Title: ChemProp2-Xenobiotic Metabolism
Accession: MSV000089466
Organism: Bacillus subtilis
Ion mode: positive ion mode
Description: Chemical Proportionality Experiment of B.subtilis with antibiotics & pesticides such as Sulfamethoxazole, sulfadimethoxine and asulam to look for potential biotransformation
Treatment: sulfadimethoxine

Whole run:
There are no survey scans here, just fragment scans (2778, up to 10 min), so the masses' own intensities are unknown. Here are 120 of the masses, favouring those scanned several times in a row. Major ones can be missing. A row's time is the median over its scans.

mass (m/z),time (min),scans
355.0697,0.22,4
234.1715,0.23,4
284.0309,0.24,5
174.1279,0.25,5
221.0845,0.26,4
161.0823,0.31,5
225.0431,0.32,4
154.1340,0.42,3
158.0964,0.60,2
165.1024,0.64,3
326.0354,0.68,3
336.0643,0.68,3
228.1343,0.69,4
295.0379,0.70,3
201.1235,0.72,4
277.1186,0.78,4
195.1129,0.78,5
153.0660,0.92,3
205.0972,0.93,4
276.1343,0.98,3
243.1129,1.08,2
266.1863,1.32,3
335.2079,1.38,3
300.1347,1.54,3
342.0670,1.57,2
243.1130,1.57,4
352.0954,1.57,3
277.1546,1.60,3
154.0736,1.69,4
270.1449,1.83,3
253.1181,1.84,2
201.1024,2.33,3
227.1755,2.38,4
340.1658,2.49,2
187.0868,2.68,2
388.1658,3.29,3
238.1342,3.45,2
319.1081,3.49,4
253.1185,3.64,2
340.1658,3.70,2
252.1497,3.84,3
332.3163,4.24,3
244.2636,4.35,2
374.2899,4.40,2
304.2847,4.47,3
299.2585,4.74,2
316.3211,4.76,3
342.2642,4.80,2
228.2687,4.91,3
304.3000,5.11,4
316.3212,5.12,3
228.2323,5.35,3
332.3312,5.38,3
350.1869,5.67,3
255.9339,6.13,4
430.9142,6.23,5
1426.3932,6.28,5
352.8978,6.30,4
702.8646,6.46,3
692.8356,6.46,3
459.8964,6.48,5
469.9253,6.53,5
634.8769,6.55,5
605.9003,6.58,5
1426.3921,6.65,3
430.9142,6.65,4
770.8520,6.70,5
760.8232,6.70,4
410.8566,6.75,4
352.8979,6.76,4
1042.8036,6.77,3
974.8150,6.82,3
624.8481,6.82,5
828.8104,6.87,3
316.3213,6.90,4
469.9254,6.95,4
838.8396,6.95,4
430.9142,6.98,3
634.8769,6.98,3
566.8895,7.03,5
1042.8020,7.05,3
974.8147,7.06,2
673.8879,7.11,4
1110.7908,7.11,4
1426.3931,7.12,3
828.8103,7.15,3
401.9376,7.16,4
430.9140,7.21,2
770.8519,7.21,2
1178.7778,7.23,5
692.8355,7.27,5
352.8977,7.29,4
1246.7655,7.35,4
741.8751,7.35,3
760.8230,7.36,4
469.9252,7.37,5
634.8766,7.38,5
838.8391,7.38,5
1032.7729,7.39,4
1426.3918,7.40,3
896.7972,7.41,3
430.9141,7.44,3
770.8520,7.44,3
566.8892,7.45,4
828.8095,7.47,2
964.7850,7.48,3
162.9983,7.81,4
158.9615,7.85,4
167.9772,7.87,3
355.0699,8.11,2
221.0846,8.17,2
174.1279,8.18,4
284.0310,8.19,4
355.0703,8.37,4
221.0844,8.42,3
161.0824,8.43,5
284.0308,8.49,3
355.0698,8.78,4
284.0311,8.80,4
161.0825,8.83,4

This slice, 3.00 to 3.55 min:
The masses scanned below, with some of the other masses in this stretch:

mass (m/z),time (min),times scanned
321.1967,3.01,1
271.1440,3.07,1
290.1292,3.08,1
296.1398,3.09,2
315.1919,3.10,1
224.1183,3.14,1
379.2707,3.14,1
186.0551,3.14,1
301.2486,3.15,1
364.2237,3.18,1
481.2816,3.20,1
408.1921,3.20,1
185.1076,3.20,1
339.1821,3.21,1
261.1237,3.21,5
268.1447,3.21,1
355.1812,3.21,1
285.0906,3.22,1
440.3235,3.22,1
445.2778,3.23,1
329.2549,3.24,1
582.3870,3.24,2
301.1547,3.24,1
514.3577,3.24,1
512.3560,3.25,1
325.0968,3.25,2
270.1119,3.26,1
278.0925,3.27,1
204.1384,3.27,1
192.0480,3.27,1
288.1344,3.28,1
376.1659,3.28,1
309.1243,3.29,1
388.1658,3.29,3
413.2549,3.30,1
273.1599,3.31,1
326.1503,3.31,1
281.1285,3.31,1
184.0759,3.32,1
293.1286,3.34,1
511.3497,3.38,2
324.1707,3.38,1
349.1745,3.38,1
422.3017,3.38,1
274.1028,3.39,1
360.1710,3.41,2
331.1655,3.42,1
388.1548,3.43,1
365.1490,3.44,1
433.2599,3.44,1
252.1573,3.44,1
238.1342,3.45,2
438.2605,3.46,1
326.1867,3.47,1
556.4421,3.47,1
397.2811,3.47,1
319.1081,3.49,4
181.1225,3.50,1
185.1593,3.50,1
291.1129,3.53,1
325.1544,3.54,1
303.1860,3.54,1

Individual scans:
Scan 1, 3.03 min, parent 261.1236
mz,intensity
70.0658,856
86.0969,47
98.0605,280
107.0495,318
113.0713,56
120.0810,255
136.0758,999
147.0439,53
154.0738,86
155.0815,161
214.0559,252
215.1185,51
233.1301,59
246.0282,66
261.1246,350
[M+H]+, C14H16N2O3, O=C1C(Cc2ccc(O)cc2)N=C(O)C2CCCN12, cyclo(tyrosyl-prolyl) [level 2].
Fragment ions: m/z 261.1246 C14H17N2O3+ precursor; m/z 155.0815 C7H11N2O2+ (piece *C1N=C(O)C2CCCN2C1=O); m/z 147.0439 C9H7O2+; m/z 136.0758 C8H10NO+ tyrosine immonium; m/z 113.0713 C5H9N2O+; m/z 107.0495 C7H7O+ hydroxybenzyl; m/z 98.0605 C5H8NO+; m/z 70.0658 C4H8N+ pyrrolinium (proline/pyrrolidine immonium)

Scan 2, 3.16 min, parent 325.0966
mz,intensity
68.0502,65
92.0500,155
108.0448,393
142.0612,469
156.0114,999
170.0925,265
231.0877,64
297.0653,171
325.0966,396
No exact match. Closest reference: sulfacytine, CCn1ccc(NS(=O)(=O)c2ccc(N)cc2)nc1=O ([M+H]+ 295.0859), shifted by +30.0106 (+CH2O). So [M+H]+ of C13H16N4O4S. The formula is firmer than the structure.
Fragment ions: m/z 325.0966 C13H17N4O4S+ precursor; m/z 170.0925 C7H12N3O2+; m/z 156.0114 C6H6NO2S+; m/z 142.0612 C5H8N3O2+; m/z 108.0448 C6H6NO+; m/z 92.0500 C6H6N+; m/z 68.0502 C4H6N+

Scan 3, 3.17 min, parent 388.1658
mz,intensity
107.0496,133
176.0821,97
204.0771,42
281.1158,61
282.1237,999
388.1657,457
Best ion formula, uncertain: C23H22N3O3+. Estimated probability 0.83.
Fragment ions: m/z 388.1657 C23H22N3O3+ precursor; m/z 282.1237 C16H16N3O2+; m/z 204.0771 C10H10N3O2+; m/z 176.0821 C9H10N3O+; m/z 107.0496 C7H7O+

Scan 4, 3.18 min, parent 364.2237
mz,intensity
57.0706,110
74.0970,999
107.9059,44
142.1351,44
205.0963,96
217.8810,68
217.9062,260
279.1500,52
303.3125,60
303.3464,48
Low-mass fragments fit 74.0970 C4H12N+. Candidate ion formulas, none certain: C19H30N3O4+ 0.18.

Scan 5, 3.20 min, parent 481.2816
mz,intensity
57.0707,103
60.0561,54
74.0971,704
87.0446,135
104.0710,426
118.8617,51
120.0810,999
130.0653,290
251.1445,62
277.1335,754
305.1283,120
Best ion formula, uncertain: C27H37N4O4+. Estimated probability 0.66.
Fragment ions: m/z 305.1283 C19H17N2O2+; m/z 277.1335 C18H17N2O+; m/z 251.1445 C18H19O+; m/z 130.0653 C9H8N+; m/z 120.0810 C8H10N+; m/z 104.0710 C4H10NO2+; m/z 87.0446 C4H7O2+; m/z 74.0971 C4H12N+; m/z 57.0707 C4H9+

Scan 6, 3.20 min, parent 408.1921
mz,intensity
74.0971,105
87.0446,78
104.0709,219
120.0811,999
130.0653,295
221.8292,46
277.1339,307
Ion C23H26N3O4+, likely [M+H]+ of C23H25N3O4; structure open. Estimated probability 0.96. Class: Carboxylic acids and derivatives.
Chance of each structure for C23H25N3O4 [M+H]+: O=C(O)CCCNC(=O)C(Cc1ccccc1)NC(=O)Cc1c[nH]c2ccccc12 (in silico) (21%); something else (79%)
Fragment ions: m/z 277.1339 C18H17N2O+; m/z 130.0653 C9H8N+; m/z 120.0811 C8H10N+; m/z 104.0709 C4H10NO2+; m/z 87.0446 C4H7O2+; m/z 74.0971 C4H12N+

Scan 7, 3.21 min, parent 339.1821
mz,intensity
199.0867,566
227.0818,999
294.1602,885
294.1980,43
Ion C19H23N4O2+, likely [M+H]+ of C19H22N4O2; structure open. Estimated probability 0.97.
Chance of each structure for C19H22N4O2 [M+H]+: Cc1nc(C(=O)NC(CC(C)C)C(N)=O)cc2c1[nH]c1ccccc12 (in silico) (7%); CCC(C)C(NC(=O)c1cc2c([nH]c3ccccc32)c(C)n1)C(N)=O (in silico) (6%); something else (87%)
Fragment ions: m/z 294.1602 C18H20N3O+ loss of CH3NO; m/z 227.0818 C13H11N2O2+; m/z 199.0867 C12H11N2O+

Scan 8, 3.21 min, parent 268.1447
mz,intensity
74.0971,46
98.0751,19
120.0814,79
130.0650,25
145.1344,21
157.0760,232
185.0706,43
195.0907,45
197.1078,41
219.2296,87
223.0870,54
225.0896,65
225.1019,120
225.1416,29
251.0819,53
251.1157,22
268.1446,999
The ion is C16H18N3O+. Estimated probability 0.99.
Chance of each structure for C16H17N3O [M+H]+: CC(C)CC1=NC(=Cc2c[nH]c3ccccc23)C(=O)N1 (in silico) (11%); something else (89%)
Fragment ions: m/z 268.1446 C16H18N3O+ precursor; m/z 225.1019 C14H13N2O+ loss of C2H5N; m/z 225.0896 C13H11N3O+•; m/z 223.0870 C14H11N2O+ loss of C2H7N; m/z 197.1078 C13H13N2+ loss of C3H5NO; m/z 185.0706 C11H9N2O+ loss of C5H9N; m/z 157.0760 C10H9N2+; m/z 130.0650 C9H8N+; m/z 120.0814 C8H10N+; m/z 74.0971 C4H12N+

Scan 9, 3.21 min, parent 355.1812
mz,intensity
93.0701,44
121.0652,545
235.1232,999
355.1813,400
Low-mass fragments fit 121.0652 C8H9O+. Candidate ion formulas, none certain: C24H23N2O+ 0.43.

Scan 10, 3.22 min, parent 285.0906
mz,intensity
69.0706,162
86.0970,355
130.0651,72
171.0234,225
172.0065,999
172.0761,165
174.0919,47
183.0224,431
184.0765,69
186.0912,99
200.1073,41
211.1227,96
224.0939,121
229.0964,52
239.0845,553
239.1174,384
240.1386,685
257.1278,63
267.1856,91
Ion C12H17N2O4S+, likely [M+H]+ of C12H16N2O4S; structure open. Estimated probability 0.80. Class: Carboxylic acids and derivatives.
Fragment ions: m/z 239.0845 C11H15N2O2S+ loss of CH2O2; m/z 186.0912 C12H12NO+; m/z 184.0765 C12H10NO+; m/z 183.0224 C7H7N2O2S+; m/z 174.0919 C11H12NO+; m/z 172.0761 C11H10NO+; m/z 172.0065 C6H6NO3S+; m/z 171.0234 C6H7N2O2S+; m/z 130.0651 C9H8N+; m/z 86.0970 C5H12N+; m/z 69.0706 C5H9+

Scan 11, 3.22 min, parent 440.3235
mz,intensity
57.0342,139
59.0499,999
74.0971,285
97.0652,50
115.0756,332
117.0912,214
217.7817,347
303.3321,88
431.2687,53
Best ion formula, uncertain: C21H46NO8+. Estimated probability 0.61.
Fragment ions: m/z 117.0912 C6H13O2+; m/z 115.0756 C6H11O2+; m/z 97.0652 C6H9O+; m/z 59.0499 C3H7O+; m/z 57.0342 C3H5O+

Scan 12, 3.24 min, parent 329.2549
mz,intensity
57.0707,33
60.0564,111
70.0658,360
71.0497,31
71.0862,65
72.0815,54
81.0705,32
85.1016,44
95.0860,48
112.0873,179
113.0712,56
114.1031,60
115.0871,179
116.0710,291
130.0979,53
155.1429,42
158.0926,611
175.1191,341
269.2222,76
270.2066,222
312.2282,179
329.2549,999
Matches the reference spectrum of C10:0 N-Acyl Arginine. Formula C16H32N4O3, ion [M+H]+, structure CCCCCCCCCC(=O)NC(CCCN=C(N)N)C(=O)O.
Fragment ions: m/z 329.2549 C16H33N4O3+ precursor; m/z 312.2282 C16H30N3O3+ loss of NH3; m/z 270.2066 C15H28NO3+ (piece *CCCC(NC(=O)CCCCCCCCC)C(=O)O); m/z 269.2222 C15H29N2O2+ loss of CH4N2O; m/z 175.1191 C6H15N4O2+ (piece *NC(CCCN=C(N)N)C(=O)O); m/z 158.0926 C6H12N3O2+ (piece *C(CCCN=C(N)N)C(=O)O); m/z 155.1429 C10H19O+ (piece *C(=O)CCCCCCCCC); m/z 130.0979 C5H12N3O+; m/z 116.0710 C5H10NO2+; m/z 115.0871 C5H11N2O+; m/z 114.1031 C5H12N3+; m/z 113.0712 C5H9N2O+; m/z 112.0873 C5H10N3+; m/z 95.0860 C7H11+; m/z 85.1016 C6H13+ (piece *CCCCCC); m/z 81.0705 C6H9+; m/z 72.0815 C4H10N+; m/z 71.0862 C5H11+ (piece *CCCCC); m/z 71.0497 C4H7O+; m/z 70.0658 C4H8N+; m/z 57.0707 C4H9+ (piece *CCCC)

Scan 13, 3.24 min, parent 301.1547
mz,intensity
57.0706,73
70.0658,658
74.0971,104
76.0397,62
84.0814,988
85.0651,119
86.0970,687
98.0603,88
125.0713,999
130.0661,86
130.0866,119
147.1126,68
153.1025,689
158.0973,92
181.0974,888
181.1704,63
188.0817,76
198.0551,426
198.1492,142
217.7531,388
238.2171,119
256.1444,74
The ion is C17H21N2O3+. Estimated probability 0.98.
Fragment ions: m/z 198.0551 C12H8NO2+; m/z 181.0974 C9H13N2O2+; m/z 158.0973 C11H12N+; m/z 153.1025 C8H13N2O+; m/z 147.1126 C6H15N2O2+; m/z 130.0866 C6H12NO2+; m/z 130.0661 C9H8N+; m/z 125.0713 C6H9N2O+; m/z 98.0603 C5H8NO+; m/z 86.0970 C5H12N+; m/z 85.0651 C5H9O+; m/z 84.0814 C5H10N+; m/z 76.0397 C2H6NO2+; m/z 74.0971 C4H12N+; m/z 70.0658 C4H8N+; m/z 57.0706 C4H9+

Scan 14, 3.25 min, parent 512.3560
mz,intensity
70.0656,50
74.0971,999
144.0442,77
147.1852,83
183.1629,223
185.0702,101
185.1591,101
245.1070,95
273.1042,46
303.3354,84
Low-mass fragments fit 74.0971 C4H12N+, 70.0656 C4H8N+.

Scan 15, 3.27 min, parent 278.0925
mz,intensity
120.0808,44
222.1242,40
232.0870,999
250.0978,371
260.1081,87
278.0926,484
The ion is C16H12N3O2+. Estimated probability 0.98.
Chance of each structure for C16H11N3O2 [M+H]+: 2-indolo[3,2-b]quinoxalin-6-ylacetic acid, O=C(O)Cn1c2ccccc2c2nc3ccccc3nc21 (18%); 2,6-dipyridin-2-ylpyridine-4-carboxylic acid, O=C(O)c1cc(-c2ccccn2)nc(-c2ccccn2)c1 (11%); Indirubin-3'-monoxime, O=Nc1c(-c2c(O)[nH]c3ccccc23)[nH]c2ccccc12 (3%); something else (68%)
Fragment ions: m/z 278.0926 C16H12N3O2+ precursor; m/z 250.0978 C15H12N3O+ loss of CO; m/z 232.0870 C15H10N3+ loss of CH2O2

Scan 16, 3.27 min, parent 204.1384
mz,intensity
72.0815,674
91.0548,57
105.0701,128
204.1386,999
The ion is C13H18NO+. Estimated probability 1.00.
Chance of each structure for C13H17NO [M+H]+: 3-phenyl-1-(pyrrolidin-1-yl)propan-1-one, O=C(CCc1ccccc1)N1CCCC1 (46%); something else (54%)
Fragment ions: m/z 204.1386 C13H18NO+ precursor; m/z 105.0701 C8H9+ loss of C5H9NO; m/z 91.0548 C7H7+; m/z 72.0815 C4H10N+

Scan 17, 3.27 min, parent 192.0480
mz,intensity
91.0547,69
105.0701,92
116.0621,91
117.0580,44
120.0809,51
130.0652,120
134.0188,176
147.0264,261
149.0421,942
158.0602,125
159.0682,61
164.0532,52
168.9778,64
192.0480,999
Ion C10H10NOS+, likely [M+H]+ of C10H9NOS; structure open. Estimated probability 0.94.
Fragment ions: m/z 192.0480 C10H10NOS+ precursor; m/z 164.0532 C9H10NS+ loss of CO; m/z 158.0602 C10H8NO+ loss of H2S; m/z 149.0421 C9H9S+ loss of HNCO; m/z 147.0264 C9H7S+ loss of CH3NO; m/z 134.0188 C8H6S+•; m/z 130.0652 C9H8N+ loss of CH2OS; m/z 120.0809 C8H10N+ loss of C2OS; m/z 105.0701 C8H9+ loss of C2HNOS; m/z 91.0547 C7H7+

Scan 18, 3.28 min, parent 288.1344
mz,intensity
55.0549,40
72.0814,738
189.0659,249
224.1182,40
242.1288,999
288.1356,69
The ion is C15H18N3O3+. Estimated probability 1.00. Class: Carboxylic acids and derivatives.
Fragment ions: m/z 288.1356 C15H18N3O3+ precursor; m/z 242.1288 C14H16N3O+ loss of CH2O2; m/z 224.1182 C14H14N3+ loss of CH2O2 + H2O; m/z 189.0659 C10H9N2O2+ loss of C5H9NO; m/z 72.0814 C4H10N+; m/z 55.0549 C4H7+

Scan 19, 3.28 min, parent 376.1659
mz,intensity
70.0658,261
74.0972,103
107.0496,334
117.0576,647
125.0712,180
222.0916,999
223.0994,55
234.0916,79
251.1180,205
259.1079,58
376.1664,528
Ion C22H22N3O3+, likely [M+H]+ of C22H21N3O3; structure open. Estimated probability 0.98. Class: Carboxylic acids and derivatives.
Fragment ions: m/z 376.1664 C22H22N3O3+ precursor; m/z 259.1079 C14H15N2O3+; m/z 251.1180 C16H15N2O+; m/z 234.0916 C16H12NO+; m/z 222.0916 C15H12NO+; m/z 125.0712 C6H9N2O+; m/z 117.0576 C8H7N+•; m/z 107.0496 C7H7O+; m/z 74.0972 C4H12N+; m/z 70.0658 C4H8N+

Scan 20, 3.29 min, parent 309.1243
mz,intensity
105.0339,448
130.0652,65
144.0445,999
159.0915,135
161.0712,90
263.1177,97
Ion C18H17N2O3+, likely [M+H]+ of C18H16N2O3; structure open. Estimated probability 0.98.
Chance of each structure for C18H16N2O3 [M+H]+: N-Benzoyl-L-Tryptophan, O=C(NC(Cc1c[nH]c2ccccc12)C(=O)O)c1ccccc1 (10%); 2-(1H-indole-2-carbonylamino)-3-phenylpropanoic acid, O=C(NC(Cc1ccccc1)C(=O)O)c1cc2ccccc2[nH]1 (5%); something else (85%)
Fragment ions: m/z 263.1177 C17H15N2O+ loss of CH2O2; m/z 161.0712 C9H9N2O+; m/z 159.0915 C10H11N2+; m/z 144.0445 C9H6NO+; m/z 130.0652 C9H8N+; m/z 105.0339 C7H5O+

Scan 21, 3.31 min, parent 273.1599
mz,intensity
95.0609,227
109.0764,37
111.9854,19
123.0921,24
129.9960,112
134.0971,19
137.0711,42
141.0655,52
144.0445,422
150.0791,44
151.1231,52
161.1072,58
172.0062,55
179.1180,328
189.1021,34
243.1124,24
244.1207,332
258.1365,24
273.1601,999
Ion C16H21N2O2+, likely [M+H]+ of C16H20N2O2; structure open. Estimated probability 0.95.
Fragment ions: m/z 273.1601 C16H21N2O2+ precursor; m/z 244.1207 C14H16N2O2+•; m/z 189.1021 C11H13N2O+ loss of C5H8O; m/z 179.1180 C10H15N2O+ loss of C6H6O; m/z 161.1072 C10H13N2+; m/z 151.1231 C9H15N2+; m/z 150.0791 C8H10N2O+•; m/z 144.0445 C9H6NO+; m/z 141.0655 C6H9N2O2+; m/z 137.0711 C7H9N2O+; m/z 134.0971 C9H12N+; m/z 123.0921 C7H11N2+; m/z 109.0764 C6H9N2+; m/z 95.0609 C5H7N2+

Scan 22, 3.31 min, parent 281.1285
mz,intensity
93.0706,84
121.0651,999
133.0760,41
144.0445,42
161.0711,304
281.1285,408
Ion C17H17N2O2+, likely [M+H]+ of C17H16N2O2; structure open. Estimated probability 0.76.
Chance of each structure for C17H16N2O2 [M+H]+: O=C1Nc2ccccc2C1C=NCCc1ccc(O)cc1 (6%); N-[2-(4-hydroxyphenyl)ethyl]-1H-indole-2-carboxamide, O=C(NCCc1ccc(O)cc1)c1cc2ccccc2[nH]1 (4%); something else (90%)
Fragment ions: m/z 281.1285 C17H17N2O2+ precursor; m/z 161.0711 C9H9N2O+; m/z 144.0445 C9H6NO+; m/z 133.0760 C8H9N2+; m/z 121.0651 C8H9O+; m/z 93.0706 C7H9+

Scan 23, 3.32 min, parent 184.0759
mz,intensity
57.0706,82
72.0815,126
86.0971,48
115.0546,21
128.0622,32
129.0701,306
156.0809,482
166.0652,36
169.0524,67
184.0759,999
The ion is C12H10NO+. Estimated probability 1.00.
Fragment ions: m/z 184.0759 C12H10NO+ precursor; m/z 169.0524 C11H7NO+•; m/z 166.0652 C12H8N+ loss of H2O; m/z 156.0809 C11H10N+ loss of CO; m/z 129.0701 C10H9+ loss of C2HNO; m/z 115.0546 C9H7+ loss of C3H3NO

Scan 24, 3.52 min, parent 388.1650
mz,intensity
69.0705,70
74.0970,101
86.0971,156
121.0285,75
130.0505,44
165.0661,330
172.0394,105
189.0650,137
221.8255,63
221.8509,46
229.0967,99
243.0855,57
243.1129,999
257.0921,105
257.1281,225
Low-mass fragments fit 121.0285 C7H5O2+, 74.0970 C4H12N+, 69.0705 C5H9+.

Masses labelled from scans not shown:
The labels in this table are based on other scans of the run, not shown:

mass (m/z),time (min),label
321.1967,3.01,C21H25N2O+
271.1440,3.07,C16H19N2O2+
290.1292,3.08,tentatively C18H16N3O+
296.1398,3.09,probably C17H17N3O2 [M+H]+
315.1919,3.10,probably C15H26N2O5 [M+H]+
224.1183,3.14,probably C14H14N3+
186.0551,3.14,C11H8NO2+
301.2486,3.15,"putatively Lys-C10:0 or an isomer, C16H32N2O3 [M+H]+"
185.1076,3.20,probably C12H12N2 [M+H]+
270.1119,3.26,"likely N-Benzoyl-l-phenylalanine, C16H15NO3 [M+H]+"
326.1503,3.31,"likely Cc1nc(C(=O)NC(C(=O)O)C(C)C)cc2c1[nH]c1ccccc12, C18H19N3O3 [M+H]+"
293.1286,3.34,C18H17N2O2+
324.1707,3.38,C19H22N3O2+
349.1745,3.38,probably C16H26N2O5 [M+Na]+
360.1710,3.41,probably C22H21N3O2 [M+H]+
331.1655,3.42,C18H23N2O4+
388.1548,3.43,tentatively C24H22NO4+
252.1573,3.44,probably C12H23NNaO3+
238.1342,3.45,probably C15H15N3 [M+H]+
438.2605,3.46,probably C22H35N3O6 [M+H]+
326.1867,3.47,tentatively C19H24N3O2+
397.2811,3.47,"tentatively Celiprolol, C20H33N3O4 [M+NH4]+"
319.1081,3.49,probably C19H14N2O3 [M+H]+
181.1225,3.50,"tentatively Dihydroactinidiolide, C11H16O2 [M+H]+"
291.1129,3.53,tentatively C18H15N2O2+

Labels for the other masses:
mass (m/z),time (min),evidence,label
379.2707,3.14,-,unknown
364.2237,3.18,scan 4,unknown
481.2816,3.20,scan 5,tentatively C27H37N4O4+
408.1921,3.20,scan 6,probably C23H25N3O4 [M+H]+
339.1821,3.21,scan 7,probably C19H22N4O2 [M+H]+
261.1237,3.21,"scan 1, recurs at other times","putatively cyclo(tyrosyl-prolyl), C14H16N2O3 [M+H]+ (perhaps background, or a peak's tail)"
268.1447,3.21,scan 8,C16H18N3O+
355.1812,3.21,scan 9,unknown
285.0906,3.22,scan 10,probably C12H16N2O4S [M+H]+
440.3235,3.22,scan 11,tentatively C21H46NO8+
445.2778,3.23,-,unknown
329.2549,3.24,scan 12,"putatively C10:0 N-Acyl Arginine, C16H32N4O3 [M+H]+"
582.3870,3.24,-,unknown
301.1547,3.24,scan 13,C17H21N2O3+
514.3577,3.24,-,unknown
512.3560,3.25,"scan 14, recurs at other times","unknown (perhaps background, or a peak's tail)"
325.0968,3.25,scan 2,probably C13H16N4O4S [M+H]+
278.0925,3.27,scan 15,C16H12N3O2+
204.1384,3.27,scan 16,C13H18NO+
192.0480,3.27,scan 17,probably C10H9NOS [M+H]+
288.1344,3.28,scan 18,C15H18N3O3+
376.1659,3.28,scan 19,probably C22H21N3O3 [M+H]+
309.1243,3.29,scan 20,probably C18H16N2O3 [M+H]+
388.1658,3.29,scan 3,tentatively C23H22N3O3+
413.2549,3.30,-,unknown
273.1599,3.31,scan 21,probably C16H20N2O2 [M+H]+
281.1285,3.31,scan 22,probably C17H16N2O2 [M+H]+
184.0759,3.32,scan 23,C12H10NO+
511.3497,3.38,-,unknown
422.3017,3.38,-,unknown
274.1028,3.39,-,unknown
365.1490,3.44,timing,probably [M+K]+ of the molecule that gives 349.1745 (C16H26N2O5)
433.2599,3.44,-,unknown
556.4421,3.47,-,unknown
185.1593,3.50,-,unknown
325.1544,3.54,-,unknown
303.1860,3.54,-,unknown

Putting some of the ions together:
- At 3.38 min, 2 masses probably come from one molecule, C16H26N2O5: 349.1745 [M+Na]+ and 365.1490 [M+K]+.